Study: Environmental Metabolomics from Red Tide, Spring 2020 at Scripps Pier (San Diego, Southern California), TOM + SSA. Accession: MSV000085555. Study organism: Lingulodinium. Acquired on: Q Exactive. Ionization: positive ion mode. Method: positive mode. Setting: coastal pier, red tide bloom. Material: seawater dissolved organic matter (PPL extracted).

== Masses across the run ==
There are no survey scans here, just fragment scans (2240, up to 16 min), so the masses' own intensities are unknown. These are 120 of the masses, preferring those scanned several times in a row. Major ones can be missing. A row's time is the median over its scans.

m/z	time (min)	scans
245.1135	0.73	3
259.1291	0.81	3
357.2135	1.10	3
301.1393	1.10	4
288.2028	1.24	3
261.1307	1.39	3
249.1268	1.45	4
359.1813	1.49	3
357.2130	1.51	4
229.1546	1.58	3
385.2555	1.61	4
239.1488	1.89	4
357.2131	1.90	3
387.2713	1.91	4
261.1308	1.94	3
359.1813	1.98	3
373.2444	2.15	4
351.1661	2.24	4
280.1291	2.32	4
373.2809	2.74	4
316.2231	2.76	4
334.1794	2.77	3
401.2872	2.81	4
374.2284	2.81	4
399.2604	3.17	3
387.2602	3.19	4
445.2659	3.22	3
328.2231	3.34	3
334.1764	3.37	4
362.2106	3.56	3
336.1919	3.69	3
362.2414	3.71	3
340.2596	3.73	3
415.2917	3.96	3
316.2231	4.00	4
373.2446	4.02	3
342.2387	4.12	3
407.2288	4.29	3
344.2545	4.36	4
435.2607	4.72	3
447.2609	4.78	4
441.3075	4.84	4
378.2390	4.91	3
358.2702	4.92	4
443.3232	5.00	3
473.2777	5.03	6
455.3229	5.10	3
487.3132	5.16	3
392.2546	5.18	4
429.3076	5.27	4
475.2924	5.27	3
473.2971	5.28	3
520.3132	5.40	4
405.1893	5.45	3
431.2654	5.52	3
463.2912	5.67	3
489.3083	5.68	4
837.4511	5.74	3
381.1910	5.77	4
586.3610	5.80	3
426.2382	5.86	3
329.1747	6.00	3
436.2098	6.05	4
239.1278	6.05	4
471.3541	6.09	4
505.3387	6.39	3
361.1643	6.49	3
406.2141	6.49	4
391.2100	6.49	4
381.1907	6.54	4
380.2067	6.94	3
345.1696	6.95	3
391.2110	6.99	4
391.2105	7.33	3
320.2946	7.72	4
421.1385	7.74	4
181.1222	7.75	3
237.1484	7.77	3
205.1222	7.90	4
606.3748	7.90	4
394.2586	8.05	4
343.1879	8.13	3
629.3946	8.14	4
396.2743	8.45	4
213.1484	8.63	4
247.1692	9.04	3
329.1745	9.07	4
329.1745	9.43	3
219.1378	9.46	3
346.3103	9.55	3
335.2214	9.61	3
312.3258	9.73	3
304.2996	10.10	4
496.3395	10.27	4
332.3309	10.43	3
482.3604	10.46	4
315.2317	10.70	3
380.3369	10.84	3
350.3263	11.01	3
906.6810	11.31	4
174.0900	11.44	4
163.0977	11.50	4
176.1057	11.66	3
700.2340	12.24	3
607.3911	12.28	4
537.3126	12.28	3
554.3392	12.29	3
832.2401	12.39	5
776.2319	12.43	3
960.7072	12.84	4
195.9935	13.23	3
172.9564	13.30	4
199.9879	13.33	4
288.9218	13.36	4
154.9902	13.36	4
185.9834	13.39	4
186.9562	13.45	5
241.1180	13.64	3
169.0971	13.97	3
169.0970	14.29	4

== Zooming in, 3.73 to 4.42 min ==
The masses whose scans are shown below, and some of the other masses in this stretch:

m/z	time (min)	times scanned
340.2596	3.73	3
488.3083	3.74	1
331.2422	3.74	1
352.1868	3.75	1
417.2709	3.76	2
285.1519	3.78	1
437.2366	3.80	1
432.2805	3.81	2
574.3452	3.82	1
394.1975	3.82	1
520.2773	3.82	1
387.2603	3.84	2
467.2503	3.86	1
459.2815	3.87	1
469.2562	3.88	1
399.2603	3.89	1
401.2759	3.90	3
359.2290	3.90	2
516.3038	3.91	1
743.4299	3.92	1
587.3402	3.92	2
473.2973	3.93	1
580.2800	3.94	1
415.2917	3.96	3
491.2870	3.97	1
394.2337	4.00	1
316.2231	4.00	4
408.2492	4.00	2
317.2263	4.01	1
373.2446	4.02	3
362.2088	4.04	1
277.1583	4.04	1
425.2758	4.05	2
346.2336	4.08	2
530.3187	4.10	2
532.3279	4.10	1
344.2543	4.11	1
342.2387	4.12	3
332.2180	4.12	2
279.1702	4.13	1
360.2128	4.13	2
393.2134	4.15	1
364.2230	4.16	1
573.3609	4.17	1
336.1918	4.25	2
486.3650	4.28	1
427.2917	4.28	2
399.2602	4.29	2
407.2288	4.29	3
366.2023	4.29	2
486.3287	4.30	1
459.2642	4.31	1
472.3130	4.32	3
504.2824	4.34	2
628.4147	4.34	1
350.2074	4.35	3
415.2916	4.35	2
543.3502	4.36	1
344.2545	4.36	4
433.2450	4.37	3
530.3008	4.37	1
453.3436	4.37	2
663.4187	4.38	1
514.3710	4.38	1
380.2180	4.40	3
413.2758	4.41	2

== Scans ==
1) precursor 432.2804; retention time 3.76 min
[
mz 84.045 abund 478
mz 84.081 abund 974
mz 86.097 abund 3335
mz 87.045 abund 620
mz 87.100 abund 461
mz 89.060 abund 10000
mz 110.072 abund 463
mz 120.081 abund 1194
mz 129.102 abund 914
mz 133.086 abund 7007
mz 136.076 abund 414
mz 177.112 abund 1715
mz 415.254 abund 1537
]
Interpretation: The ion is C18H42NO10+. Class: Organooxygen compounds.
Annotated peaks:
415.254 C18H39O10+
177.112 C8H17O4+
133.086 C6H13O3+
89.060 C4H9O2+
87.045 C4H7O2+

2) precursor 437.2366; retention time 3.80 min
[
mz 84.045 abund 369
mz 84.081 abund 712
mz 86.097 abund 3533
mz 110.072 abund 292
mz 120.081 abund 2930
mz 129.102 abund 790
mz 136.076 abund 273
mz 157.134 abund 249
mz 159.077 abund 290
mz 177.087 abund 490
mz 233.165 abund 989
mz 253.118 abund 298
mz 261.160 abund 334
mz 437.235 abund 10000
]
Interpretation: Fragments with one fitting formula: 159.077 C6H11N2O3+, 157.134 C8H17N2O+, 136.076 C8H10NO+, 110.072 C5H8N3+, 86.097 C5H12N+, 84.081 C5H10N+, 84.045 C4H6NO+. Possible markers: 86.097 (leucine or isoleucine immonium), 84.081 (lysine or pipecolate immonium). Ranked ion formulas (unconfirmed): C19H34N4NaO6+ 0.12.

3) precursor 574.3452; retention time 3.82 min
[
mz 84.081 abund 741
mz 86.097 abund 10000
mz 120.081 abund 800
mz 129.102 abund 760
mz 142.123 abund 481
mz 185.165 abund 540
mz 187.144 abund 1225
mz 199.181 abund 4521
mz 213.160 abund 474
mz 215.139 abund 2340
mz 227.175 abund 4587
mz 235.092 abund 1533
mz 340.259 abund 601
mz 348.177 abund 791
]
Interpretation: Fragments with one fitting formula: 86.097 C5H12N+, 84.081 C5H10N+. Possible markers: 86.097 (leucine or isoleucine immonium).

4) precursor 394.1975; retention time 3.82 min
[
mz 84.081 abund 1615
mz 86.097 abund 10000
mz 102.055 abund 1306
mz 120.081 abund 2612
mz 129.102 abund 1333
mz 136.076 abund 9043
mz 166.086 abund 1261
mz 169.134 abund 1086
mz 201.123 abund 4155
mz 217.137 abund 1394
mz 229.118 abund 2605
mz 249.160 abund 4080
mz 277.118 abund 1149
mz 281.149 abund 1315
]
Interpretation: Tentatively Glu-Val-Phe, CC(C)C(NC(=O)C(N)CCC(=O)O)C(=O)NC(Cc1ccccc1)C(=O)O or a related isomer (C19H27N3O6, [M+H]+).
Annotated peaks:
281.149 C14H21N2O4+
249.160 C14H21N2O2+
229.118 C10H17N2O4+
201.123 C9H17N2O3+
169.134 C9H17N2O+
166.086 C9H12NO2+
136.076 C8H10NO+
102.055 C4H8NO2+
86.097 C5H12N+
84.081 C5H10N+

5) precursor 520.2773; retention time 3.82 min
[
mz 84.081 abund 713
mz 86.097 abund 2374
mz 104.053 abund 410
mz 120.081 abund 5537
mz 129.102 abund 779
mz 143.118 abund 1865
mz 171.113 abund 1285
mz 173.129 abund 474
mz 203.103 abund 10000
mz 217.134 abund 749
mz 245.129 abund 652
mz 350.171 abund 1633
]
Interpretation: Ion C25H38N5O7+, likely [M+H]+ of C25H37N5O7; structure open. Class: Polypeptides.
Annotated peaks:
350.171 C17H24N3O5+
245.129 C14H17N2O2+
217.134 C13H17N2O+
203.103 C8H15N2O4+
173.129 C8H17N2O2+
171.113 C8H15N2O2+
143.118 C7H15N2O+
86.097 C5H12N+
84.081 C5H10N+

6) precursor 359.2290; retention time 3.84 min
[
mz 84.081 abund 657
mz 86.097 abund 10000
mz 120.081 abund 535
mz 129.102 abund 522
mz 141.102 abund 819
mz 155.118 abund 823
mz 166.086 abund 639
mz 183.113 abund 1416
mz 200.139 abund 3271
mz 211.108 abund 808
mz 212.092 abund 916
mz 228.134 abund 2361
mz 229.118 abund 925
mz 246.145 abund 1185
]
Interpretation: Tentatively Leu-Asn-Ile, CCC(C)C(NC(=O)C(CC(N)=O)NC(=O)C(N)CC(C)C)C(=O)O or a related isomer (C16H30N4O5, [M+H]+).
Possible structures for C16H30N4O5 [M+H]+ (probability):
17% Leu-Asn-Ile, CCC(C)C(NC(=O)C(CC(N)=O)NC(=O)C(N)CC(C)C)C(=O)O
12% Ile-Asn-Ile, CCC(C)C(N)C(=O)NC(CC(N)=O)C(=O)NC(C(=O)O)C(C)CC
7% Ile-Asn-Leu, CCC(C)C(N)C(=O)NC(CC(N)=O)C(=O)NC(CC(C)C)C(=O)O
6% Leu-Asn-Leu, CC(C)CC(N)C(=O)NC(CC(N)=O)C(=O)NC(CC(C)C)C(=O)O
58% something else
Annotated peaks:
246.145 C10H20N3O4+
229.118 C10H17N2O4+
228.134 C10H18N3O3+
212.092 C10H14NO4+
211.108 C10H15N2O3+
200.139 C9H18N3O2+
183.113 C9H15N2O2+
166.086 C9H12NO2+
155.118 C8H15N2O+
141.102 C7H13N2O+
86.097 C5H12N+
84.081 C5H10N+

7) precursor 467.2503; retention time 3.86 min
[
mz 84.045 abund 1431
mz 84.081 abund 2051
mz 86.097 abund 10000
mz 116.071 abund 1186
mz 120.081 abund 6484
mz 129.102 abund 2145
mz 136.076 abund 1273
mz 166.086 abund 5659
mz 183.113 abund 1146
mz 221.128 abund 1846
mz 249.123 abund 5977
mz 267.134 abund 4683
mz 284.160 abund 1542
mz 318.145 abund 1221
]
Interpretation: Ion C22H35N4O7+, likely [M+H]+ of C22H34N4O7; structure open. Class: Polypeptides.
Possible structures for C22H34N4O7 [M+H]+ (probability):
10% CC(C)CC(N)C(=O)NC(CO)C(=O)NC(C(=O)NC(Cc1ccccc1)C(=O)O)C(C)O (in silico)
4% CCC(C)C(N)C(=O)NC(CO)C(=O)NC(C(=O)NC(Cc1ccccc1)C(=O)O)C(C)O (in silico)
86% something else
Annotated peaks:
318.145 C16H20N3O4+
284.160 C13H22N3O4+
267.134 C13H19N2O4+
249.123 C13H17N2O3+
221.128 C12H17N2O2+
183.113 C9H15N2O2+
166.086 C9H12NO2+
136.076 C8H10NO+
116.071 C5H10NO2+
86.097 C5H12N+
84.081 C5H10N+
84.045 C4H6NO+

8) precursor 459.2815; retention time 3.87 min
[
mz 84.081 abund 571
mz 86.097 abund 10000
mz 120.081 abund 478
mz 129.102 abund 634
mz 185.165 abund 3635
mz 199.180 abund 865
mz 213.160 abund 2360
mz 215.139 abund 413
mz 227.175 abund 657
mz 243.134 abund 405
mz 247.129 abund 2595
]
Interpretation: The ion is C21H39N4O7+.
Annotated peaks:
247.129 C10H19N2O5+
243.134 C11H19N2O4+
227.175 C12H23N2O2+
215.139 C10H19N2O3+
213.160 C11H21N2O2+
199.180 C11H23N2O+
185.165 C10H21N2O+
86.097 C5H12N+
84.081 C5H10N+

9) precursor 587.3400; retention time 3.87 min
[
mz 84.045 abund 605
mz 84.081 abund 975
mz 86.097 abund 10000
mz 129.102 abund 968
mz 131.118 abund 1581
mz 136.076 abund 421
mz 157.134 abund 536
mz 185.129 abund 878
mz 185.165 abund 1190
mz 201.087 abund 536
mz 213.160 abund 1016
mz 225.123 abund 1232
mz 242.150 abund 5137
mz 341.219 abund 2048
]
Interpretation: Tentative composition C26H47N6O9+. The call may need more than this one scan.
Annotated peaks:
242.150 C11H20N3O3+
225.123 C11H17N2O3+
213.160 C11H21N2O2+
201.087 C8H13N2O4+
185.165 C10H21N2O+
185.129 C9H17N2O2+
157.134 C8H17N2O+
136.076 C8H10NO+
131.118 C6H15N2O+
86.097 C5H12N+
84.081 C5H10N+
84.045 C4H6NO+

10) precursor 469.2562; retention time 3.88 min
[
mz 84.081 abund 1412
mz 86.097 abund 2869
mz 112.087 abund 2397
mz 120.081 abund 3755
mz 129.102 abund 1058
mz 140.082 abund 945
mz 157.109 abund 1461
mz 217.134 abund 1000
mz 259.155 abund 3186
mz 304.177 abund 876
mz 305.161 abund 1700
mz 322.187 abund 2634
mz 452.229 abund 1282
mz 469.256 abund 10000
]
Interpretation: Tentatively Arg-Phe-Phe, NC(N)=NCCCC(N)C(=O)NC(Cc1ccccc1)C(=O)NC(Cc1ccccc1)C(=O)O or a related isomer (C24H32N6O4, [M+H]+). Class: Polypeptides.
Annotated peaks:
469.256 precursor
452.229 C24H30N5O4+
322.187 C15H24N5O3+
305.161 C15H21N4O3+
304.177 C15H22N5O2+
259.155 C14H19N4O+
217.134 C13H17N2O+
157.109 C6H13N4O+
140.082 C6H10N3O+
112.087 C5H10N3+
86.097 C5H12N+
84.081 C5H10N+

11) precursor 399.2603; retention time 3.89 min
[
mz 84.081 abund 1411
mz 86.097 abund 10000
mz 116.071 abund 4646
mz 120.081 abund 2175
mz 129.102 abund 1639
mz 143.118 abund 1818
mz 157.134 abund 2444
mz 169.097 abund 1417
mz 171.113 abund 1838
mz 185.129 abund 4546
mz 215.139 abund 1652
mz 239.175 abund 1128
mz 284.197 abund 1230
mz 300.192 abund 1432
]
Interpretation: Ion C19H35N4O5+, likely [M+H]+ of C19H34N4O5; structure open.
Annotated peaks:
300.192 C14H26N3O4+
284.197 C14H26N3O3+
239.175 C13H23N2O2+
215.139 C10H19N2O3+
185.129 C9H17N2O2+
171.113 C8H15N2O2+
169.097 C8H13N2O2+
157.134 C8H17N2O+
143.118 C7H15N2O+
116.071 C5H10NO2+
86.097 C5H12N+
84.081 C5H10N+

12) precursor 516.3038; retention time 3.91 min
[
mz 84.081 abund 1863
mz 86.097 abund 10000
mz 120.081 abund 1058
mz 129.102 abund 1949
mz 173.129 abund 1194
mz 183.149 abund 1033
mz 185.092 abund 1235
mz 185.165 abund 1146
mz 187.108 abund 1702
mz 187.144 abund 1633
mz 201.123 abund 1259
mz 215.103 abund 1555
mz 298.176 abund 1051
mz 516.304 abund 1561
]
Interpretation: Tentative composition C23H42N5O8+. This scan alone may not settle the call.
Annotated peaks:
516.304 precursor
298.176 C14H24N3O4+
215.103 C9H15N2O4+
201.123 C9H17N2O3+
187.144 C9H19N2O2+
187.108 C8H15N2O3+
185.165 C10H21N2O+
185.092 C8H13N2O3+
183.149 C10H19N2O+
173.129 C8H17N2O2+
86.097 C5H12N+
84.081 C5H10N+

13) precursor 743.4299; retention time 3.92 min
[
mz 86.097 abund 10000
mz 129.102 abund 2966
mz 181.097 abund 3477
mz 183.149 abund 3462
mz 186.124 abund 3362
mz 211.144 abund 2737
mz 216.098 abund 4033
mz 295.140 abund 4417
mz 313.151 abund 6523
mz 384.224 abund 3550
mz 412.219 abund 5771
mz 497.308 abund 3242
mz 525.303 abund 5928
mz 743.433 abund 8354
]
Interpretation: Fragments with one fitting formula: 86.097 C5H12N+. Possible markers: 86.097 (leucine or isoleucine immonium).

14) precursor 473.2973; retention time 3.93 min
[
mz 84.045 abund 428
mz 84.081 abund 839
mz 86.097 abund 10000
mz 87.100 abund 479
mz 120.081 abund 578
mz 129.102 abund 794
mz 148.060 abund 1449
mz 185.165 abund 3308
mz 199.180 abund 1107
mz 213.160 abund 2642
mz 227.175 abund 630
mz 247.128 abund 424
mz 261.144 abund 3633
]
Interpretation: Ion C22H41N4O7+, likely [M+H]+ of C22H40N4O7; structure open.
Annotated peaks:
261.144 C11H21N2O5+
227.175 C12H23N2O2+
213.160 C11H21N2O2+
199.180 C11H23N2O+
185.165 C10H21N2O+
148.060 C5H10NO4+
86.097 C5H12N+
84.081 C5H10N+
84.045 C4H6NO+

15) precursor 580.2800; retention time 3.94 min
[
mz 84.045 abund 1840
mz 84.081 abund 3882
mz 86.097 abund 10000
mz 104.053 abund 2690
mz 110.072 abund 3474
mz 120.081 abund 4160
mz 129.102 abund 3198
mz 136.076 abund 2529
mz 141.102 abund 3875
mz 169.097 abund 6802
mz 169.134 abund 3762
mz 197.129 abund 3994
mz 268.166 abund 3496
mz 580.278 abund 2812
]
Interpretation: Fragments with one fitting formula: 169.134 C9H17N2O+, 169.097 C8H13N2O2+, 141.102 C7H13N2O+, 136.076 C8H10NO+, 110.072 C5H8N3+, 86.097 C5H12N+, 84.081 C5H10N+, 84.045 C4H6NO+. Possible markers: 136.076 (tyrosine immonium), 110.072 (histidine immonium), 86.097 (leucine or isoleucine immonium). Ranked ion formulas (unconfirmed): C35H38N3O5+ 0.43.

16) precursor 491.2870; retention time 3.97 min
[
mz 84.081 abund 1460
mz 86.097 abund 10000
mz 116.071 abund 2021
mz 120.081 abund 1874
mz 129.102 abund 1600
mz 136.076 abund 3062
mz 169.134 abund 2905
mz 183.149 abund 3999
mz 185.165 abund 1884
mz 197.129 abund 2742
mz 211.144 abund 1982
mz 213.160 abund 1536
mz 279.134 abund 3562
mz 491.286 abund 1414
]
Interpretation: Ion C25H39N4O6+, likely [M+H]+ of C25H38N4O6; structure open.
Annotated peaks:
491.286 precursor
279.134 C14H19N2O4+
213.160 C11H21N2O2+
211.144 C11H19N2O2+
197.129 C10H17N2O2+
185.165 C10H21N2O+
183.149 C10H19N2O+
169.134 C9H17N2O+
136.076 C8H10NO+
116.071 C5H10NO2+
86.097 C5H12N+
84.081 C5H10N+

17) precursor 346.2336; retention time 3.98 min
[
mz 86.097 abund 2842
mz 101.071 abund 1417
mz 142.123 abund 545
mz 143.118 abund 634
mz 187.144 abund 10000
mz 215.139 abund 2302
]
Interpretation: Ion C16H32N3O5+, likely [M+H]+ of C16H31N3O5; structure open. Class: Polypeptides.
Possible structures for C16H31N3O5 [M+H]+ (probability):
13% Thr-Ile-Ile, CCC(C)C(NC(=O)C(NC(=O)C(N)C(C)O)C(C)CC)C(=O)O
7% Thr-Ile-Leu, CCC(C)C(NC(=O)C(N)C(C)O)C(=O)NC(CC(C)C)C(=O)O
5% Thr-Leu-Ile, CCC(C)C(NC(=O)C(CC(C)C)NC(=O)C(N)C(C)O)C(=O)O
75% something else
Annotated peaks:
215.139 C10H19N2O3+
187.144 C9H19N2O2+
143.118 C7H15N2O+
142.123 C8H16NO+
101.071 C4H9N2O+
86.097 C5H12N+

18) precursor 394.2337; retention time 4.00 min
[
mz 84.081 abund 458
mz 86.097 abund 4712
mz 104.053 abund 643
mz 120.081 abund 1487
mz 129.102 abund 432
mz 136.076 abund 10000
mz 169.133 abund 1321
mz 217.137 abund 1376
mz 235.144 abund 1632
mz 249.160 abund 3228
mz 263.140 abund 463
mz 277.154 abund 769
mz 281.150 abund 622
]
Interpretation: Tentatively Tyr-Leu-Val, CC(C)CC(NC(=O)C(N)Cc1ccc(O)cc1)C(=O)NC(C(=O)O)C(C)C or a related isomer (C20H31N3O5, [M+H]+). Class: Carboxylic acids and derivatives.
Possible structures for C20H31N3O5 [M+H]+ (probability):
35% Tyr-Leu-Val, CC(C)CC(NC(=O)C(N)Cc1ccc(O)cc1)C(=O)NC(C(=O)O)C(C)C
5% Tyr-Ile-Val, CCC(C)C(NC(=O)C(N)Cc1ccc(O)cc1)C(=O)NC(C(=O)O)C(C)C
4% Tyr-Val-Leu, CC(C)CC(NC(=O)C(NC(=O)C(N)Cc1ccc(O)cc1)C(C)C)C(=O)O
56% something else
Annotated peaks:
281.150 C14H21N2O4+
263.140 C14H19N2O3+
249.160 C14H21N2O2+
235.144 C13H19N2O2+
169.133 C9H17N2O+
136.076 C8H10NO+
86.097 C5H12N+
84.081 C5H10N+

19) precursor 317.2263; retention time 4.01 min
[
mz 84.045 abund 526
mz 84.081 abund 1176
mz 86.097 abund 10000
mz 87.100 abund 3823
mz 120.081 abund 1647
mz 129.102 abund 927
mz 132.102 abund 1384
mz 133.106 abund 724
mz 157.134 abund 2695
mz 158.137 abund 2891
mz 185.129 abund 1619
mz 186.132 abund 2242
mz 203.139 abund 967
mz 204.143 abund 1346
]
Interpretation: Ion C15H30N3O4+, likely [M+H]+ of C15H29N3O4; structure open. The selected precursor is its M+1 isotope peak.

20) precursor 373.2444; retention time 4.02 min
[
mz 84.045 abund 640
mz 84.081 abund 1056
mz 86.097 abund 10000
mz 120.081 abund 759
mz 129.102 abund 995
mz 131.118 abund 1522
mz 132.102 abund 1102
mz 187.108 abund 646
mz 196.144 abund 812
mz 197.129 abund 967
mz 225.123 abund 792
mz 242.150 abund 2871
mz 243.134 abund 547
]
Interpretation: Tentatively Gln-Leu-Ile, CCC(C)C(NC(=O)C(CC(C)C)NC(=O)C(N)CCC(N)=O)C(=O)O or a related isomer (C17H32N4O5, [M+H]+). Class: Carboxylic acids and derivatives.
Annotated peaks:
243.134 C11H19N2O4+
242.150 C11H20N3O3+
225.123 C11H17N2O3+
197.129 C10H17N2O2+
196.144 C10H18N3O+
187.108 C8H15N2O3+
132.102 C6H14NO2+
131.118 C6H15N2O+
86.097 C5H12N+
84.081 C5H10N+
84.045 C4H6NO+

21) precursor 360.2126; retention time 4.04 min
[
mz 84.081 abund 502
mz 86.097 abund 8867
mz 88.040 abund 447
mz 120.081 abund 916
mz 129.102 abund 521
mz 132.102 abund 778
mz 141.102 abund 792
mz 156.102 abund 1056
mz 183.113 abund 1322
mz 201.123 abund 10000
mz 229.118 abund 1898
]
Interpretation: Ion C16H30N3O6+, likely [M+H]+ of C16H29N3O6; structure open. Class: Polypeptides.
Possible structures for C16H29N3O6 [M+H]+ (probability):
11% Asp-Ile-Ile, CCC(C)C(NC(=O)C(NC(=O)C(N)CC(=O)O)C(C)CC)C(=O)O
8% Asp-Leu-Ile, CCC(C)C(NC(=O)C(CC(C)C)NC(=O)C(N)CC(=O)O)C(=O)O
7% Asp-Leu-Leu, CC(C)CC(NC(=O)C(CC(C)C)NC(=O)C(N)CC(=O)O)C(=O)O
7% Asp-Ile-Leu, CCC(C)C(NC(=O)C(N)CC(=O)O)C(=O)NC(CC(C)C)C(=O)O
67% something else
Annotated peaks:
229.118 C10H17N2O4+
201.123 C9H17N2O3+
183.113 C9H15N2O2+
156.102 C8H14NO2+
141.102 C7H13N2O+
132.102 C6H14NO2+
88.040 C3H6NO2+
86.097 C5H12N+
84.081 C5H10N+

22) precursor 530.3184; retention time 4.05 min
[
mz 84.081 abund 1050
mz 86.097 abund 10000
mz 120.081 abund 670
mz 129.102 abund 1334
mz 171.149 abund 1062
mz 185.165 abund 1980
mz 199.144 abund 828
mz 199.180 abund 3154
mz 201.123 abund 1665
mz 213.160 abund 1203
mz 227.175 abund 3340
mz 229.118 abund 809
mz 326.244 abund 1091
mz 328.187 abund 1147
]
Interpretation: Tentative composition C24H44N5O8+.
Annotated peaks:
328.187 C15H26N3O5+
326.244 C17H32N3O3+
229.118 C10H17N2O4+
227.175 C12H23N2O2+
213.160 C11H21N2O2+
201.123 C9H17N2O3+
199.180 C11H23N2O+
199.144 C10H19N2O2+
185.165 C10H21N2O+
171.149 C9H19N2O+
86.097 C5H12N+
84.081 C5H10N+

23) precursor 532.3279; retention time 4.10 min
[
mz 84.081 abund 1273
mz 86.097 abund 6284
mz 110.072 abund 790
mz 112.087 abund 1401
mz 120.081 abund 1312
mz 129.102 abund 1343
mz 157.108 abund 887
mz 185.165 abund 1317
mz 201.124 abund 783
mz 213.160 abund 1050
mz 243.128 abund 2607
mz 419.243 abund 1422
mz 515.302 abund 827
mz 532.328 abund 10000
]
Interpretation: Mass differences fit NH3 to 515.302. Fragments with one fitting formula: 157.108 C6H13N4O+, 112.087 C5H10N3+, 110.072 C5H8N3+, 86.097 C5H12N+, 84.081 C5H10N+. Possible markers: 86.097 (leucine or isoleucine immonium), 84.081 (lysine or pipecolate immonium).

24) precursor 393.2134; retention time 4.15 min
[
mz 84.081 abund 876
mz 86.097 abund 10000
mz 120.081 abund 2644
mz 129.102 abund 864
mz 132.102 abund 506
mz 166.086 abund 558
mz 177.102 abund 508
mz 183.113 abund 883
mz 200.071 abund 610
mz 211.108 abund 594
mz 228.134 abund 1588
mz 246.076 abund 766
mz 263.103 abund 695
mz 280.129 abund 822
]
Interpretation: Tentatively Leu-Asn-Phe, CC(C)CC(N)C(=O)NC(CC(N)=O)C(=O)NC(Cc1ccccc1)C(=O)O or a related isomer (C19H28N4O5, [M+H]+). Class: Polypeptides.
Possible structures for C19H28N4O5 [M+H]+ (probability):
30% Leu-Asn-Phe, CC(C)CC(N)C(=O)NC(CC(N)=O)C(=O)NC(Cc1ccccc1)C(=O)O
10% Ile-Asn-Phe, CCC(C)C(N)C(=O)NC(CC(N)=O)C(=O)NC(Cc1ccccc1)C(=O)O
60% something else
Annotated peaks:
280.129 C13H18N3O4+
263.103 C13H15N2O4+
246.076 C13H12NO4+
228.134 C10H18N3O3+
211.108 C10H15N2O3+
200.071 C12H10NO2+
183.113 C9H15N2O2+
177.102 C10H13N2O+
166.086 C9H12NO2+
132.102 C6H14NO2+
86.097 C5H12N+
84.081 C5H10N+

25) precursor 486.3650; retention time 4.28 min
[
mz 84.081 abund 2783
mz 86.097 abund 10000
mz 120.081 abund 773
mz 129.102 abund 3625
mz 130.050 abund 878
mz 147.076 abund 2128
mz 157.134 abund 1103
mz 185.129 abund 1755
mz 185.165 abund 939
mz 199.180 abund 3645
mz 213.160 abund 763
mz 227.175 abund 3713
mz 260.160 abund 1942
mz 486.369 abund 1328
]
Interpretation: Ion C24H48N5O5+, likely [M+H]+ of C24H47N5O5; structure open.
Annotated peaks:
486.369 precursor
260.160 C11H22N3O4+
227.175 C12H23N2O2+
213.160 C11H21N2O2+
199.180 C11H23N2O+
185.165 C10H21N2O+
185.129 C9H17N2O2+
157.134 C8H17N2O+
147.076 C5H11N2O3+
130.050 C5H8NO3+
86.097 C5H12N+
84.081 C5H10N+

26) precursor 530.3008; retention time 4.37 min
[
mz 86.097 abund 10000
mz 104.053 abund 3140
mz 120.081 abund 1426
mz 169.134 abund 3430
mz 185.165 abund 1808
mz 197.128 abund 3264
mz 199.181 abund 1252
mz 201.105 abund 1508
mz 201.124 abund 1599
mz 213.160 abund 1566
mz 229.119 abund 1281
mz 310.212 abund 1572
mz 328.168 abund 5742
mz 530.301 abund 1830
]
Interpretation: Tentative composition C24H44N5O6S+.
Annotated peaks:
530.301 precursor
310.212 C16H28N3O3+
229.119 C10H17N2O4+
213.160 C11H21N2O2+
201.124 C9H17N2O3+
201.105 C9H17N2OS+
199.181 C11H23N2O+
197.128 C10H17N2O2+
185.165 C10H21N2O+
169.134 C9H17N2O+
104.053 C4H10NS+
86.097 C5H12N+

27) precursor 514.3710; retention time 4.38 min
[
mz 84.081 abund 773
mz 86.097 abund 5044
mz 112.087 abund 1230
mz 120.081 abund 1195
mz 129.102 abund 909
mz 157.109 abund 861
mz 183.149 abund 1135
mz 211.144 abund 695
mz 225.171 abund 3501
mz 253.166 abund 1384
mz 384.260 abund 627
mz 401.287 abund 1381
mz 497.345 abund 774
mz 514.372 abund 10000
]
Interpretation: Ion C24H48N7O5+, likely [M+H]+ of C24H47N7O5; structure open. Class: Polypeptides.
Annotated peaks:
514.372 precursor
497.345 C24H45N6O5+
401.287 C18H37N6O4+
384.260 C18H34N5O4+
253.166 C12H21N4O2+
225.171 C11H21N4O+
211.144 C11H19N2O2+
183.149 C10H19N2O+
157.109 C6H13N4O+
112.087 C5H10N3+
86.097 C5H12N+
84.081 C5H10N+

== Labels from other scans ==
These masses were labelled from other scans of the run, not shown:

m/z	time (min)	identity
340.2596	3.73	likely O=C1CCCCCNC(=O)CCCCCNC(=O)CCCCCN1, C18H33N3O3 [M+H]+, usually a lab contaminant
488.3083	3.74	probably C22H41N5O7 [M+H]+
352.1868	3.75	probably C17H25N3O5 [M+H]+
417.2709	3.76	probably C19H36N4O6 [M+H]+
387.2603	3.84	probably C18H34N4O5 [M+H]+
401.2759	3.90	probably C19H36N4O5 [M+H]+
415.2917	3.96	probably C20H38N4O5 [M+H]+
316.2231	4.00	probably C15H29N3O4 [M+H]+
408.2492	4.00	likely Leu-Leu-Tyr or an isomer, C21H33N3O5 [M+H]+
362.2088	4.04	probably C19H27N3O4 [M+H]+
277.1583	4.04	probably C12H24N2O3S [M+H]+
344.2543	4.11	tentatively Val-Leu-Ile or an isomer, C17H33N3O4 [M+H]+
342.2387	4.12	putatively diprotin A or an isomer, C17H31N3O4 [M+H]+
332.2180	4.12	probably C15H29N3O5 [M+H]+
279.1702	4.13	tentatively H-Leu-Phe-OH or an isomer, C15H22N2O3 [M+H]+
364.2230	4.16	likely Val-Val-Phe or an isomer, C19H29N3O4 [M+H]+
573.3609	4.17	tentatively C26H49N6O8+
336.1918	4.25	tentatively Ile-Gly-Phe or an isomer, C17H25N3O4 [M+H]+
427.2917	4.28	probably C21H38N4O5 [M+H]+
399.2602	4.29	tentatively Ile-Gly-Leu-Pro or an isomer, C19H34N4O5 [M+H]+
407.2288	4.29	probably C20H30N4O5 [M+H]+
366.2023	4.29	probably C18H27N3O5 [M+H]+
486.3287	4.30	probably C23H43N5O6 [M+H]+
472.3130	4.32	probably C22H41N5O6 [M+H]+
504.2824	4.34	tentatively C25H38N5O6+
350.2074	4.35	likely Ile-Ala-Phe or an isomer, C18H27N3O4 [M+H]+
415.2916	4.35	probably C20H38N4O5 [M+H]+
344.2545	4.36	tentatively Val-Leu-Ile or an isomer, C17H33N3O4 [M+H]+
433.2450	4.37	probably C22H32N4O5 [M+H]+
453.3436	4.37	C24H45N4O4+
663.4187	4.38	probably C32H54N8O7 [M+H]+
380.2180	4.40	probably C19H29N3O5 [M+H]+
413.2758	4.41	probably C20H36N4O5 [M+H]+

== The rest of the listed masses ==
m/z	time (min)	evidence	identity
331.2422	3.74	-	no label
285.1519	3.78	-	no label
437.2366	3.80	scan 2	no label
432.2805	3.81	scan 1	C18H42NO10+
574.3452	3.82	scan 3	no label
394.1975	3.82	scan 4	tentatively Glu-Val-Phe or an isomer, C19H27N3O6 [M+H]+
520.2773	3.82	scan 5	probably C25H37N5O7 [M+H]+
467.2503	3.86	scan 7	probably C22H34N4O7 [M+H]+
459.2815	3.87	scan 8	C21H39N4O7+
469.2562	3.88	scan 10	tentatively Arg-Phe-Phe or an isomer, C24H32N6O4 [M+H]+
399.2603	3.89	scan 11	probably C19H34N4O5 [M+H]+
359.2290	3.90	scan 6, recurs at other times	tentatively Leu-Asn-Ile or an isomer, C16H30N4O5 [M+H]+ (perhaps background, or a peak's tail)
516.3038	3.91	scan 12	tentatively C23H42N5O8+
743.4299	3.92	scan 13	no label
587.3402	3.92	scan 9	tentatively C26H47N6O9+
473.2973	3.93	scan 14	probably C22H40N4O7 [M+H]+
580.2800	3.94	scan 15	no label
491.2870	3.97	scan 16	probably C25H38N4O6 [M+H]+
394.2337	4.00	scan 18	tentatively Tyr-Leu-Val or an isomer, C20H31N3O5 [M+H]+
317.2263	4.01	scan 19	perhaps an isotope peak of C15H30N3O4+
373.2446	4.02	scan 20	tentatively Gln-Leu-Ile or an isomer, C17H32N4O5 [M+H]+
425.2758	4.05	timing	probably [M+NH4]+ of the molecule that gives 408.2492 (likely Leu-Leu-Tyr or an isomer)
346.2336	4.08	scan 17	probably C16H31N3O5 [M+H]+
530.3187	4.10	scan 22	tentatively C24H44N5O8+
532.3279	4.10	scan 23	no label
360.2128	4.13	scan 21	probably C16H29N3O6 [M+H]+
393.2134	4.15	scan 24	tentatively Leu-Asn-Phe or an isomer, C19H28N4O5 [M+H]+
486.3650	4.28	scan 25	probably C24H47N5O5 [M+H]+
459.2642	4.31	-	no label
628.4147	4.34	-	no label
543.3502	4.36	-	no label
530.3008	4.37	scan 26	tentatively C24H44N5O6S+
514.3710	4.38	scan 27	probably C24H47N7O5 [M+H]+

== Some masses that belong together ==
- At 4.00 min, 2 masses probably come from one molecule, likely Leu-Leu-Tyr or an isomer (C21H33N3O5): 408.2492 [M+H]+ and 425.2758 [M+NH4]+.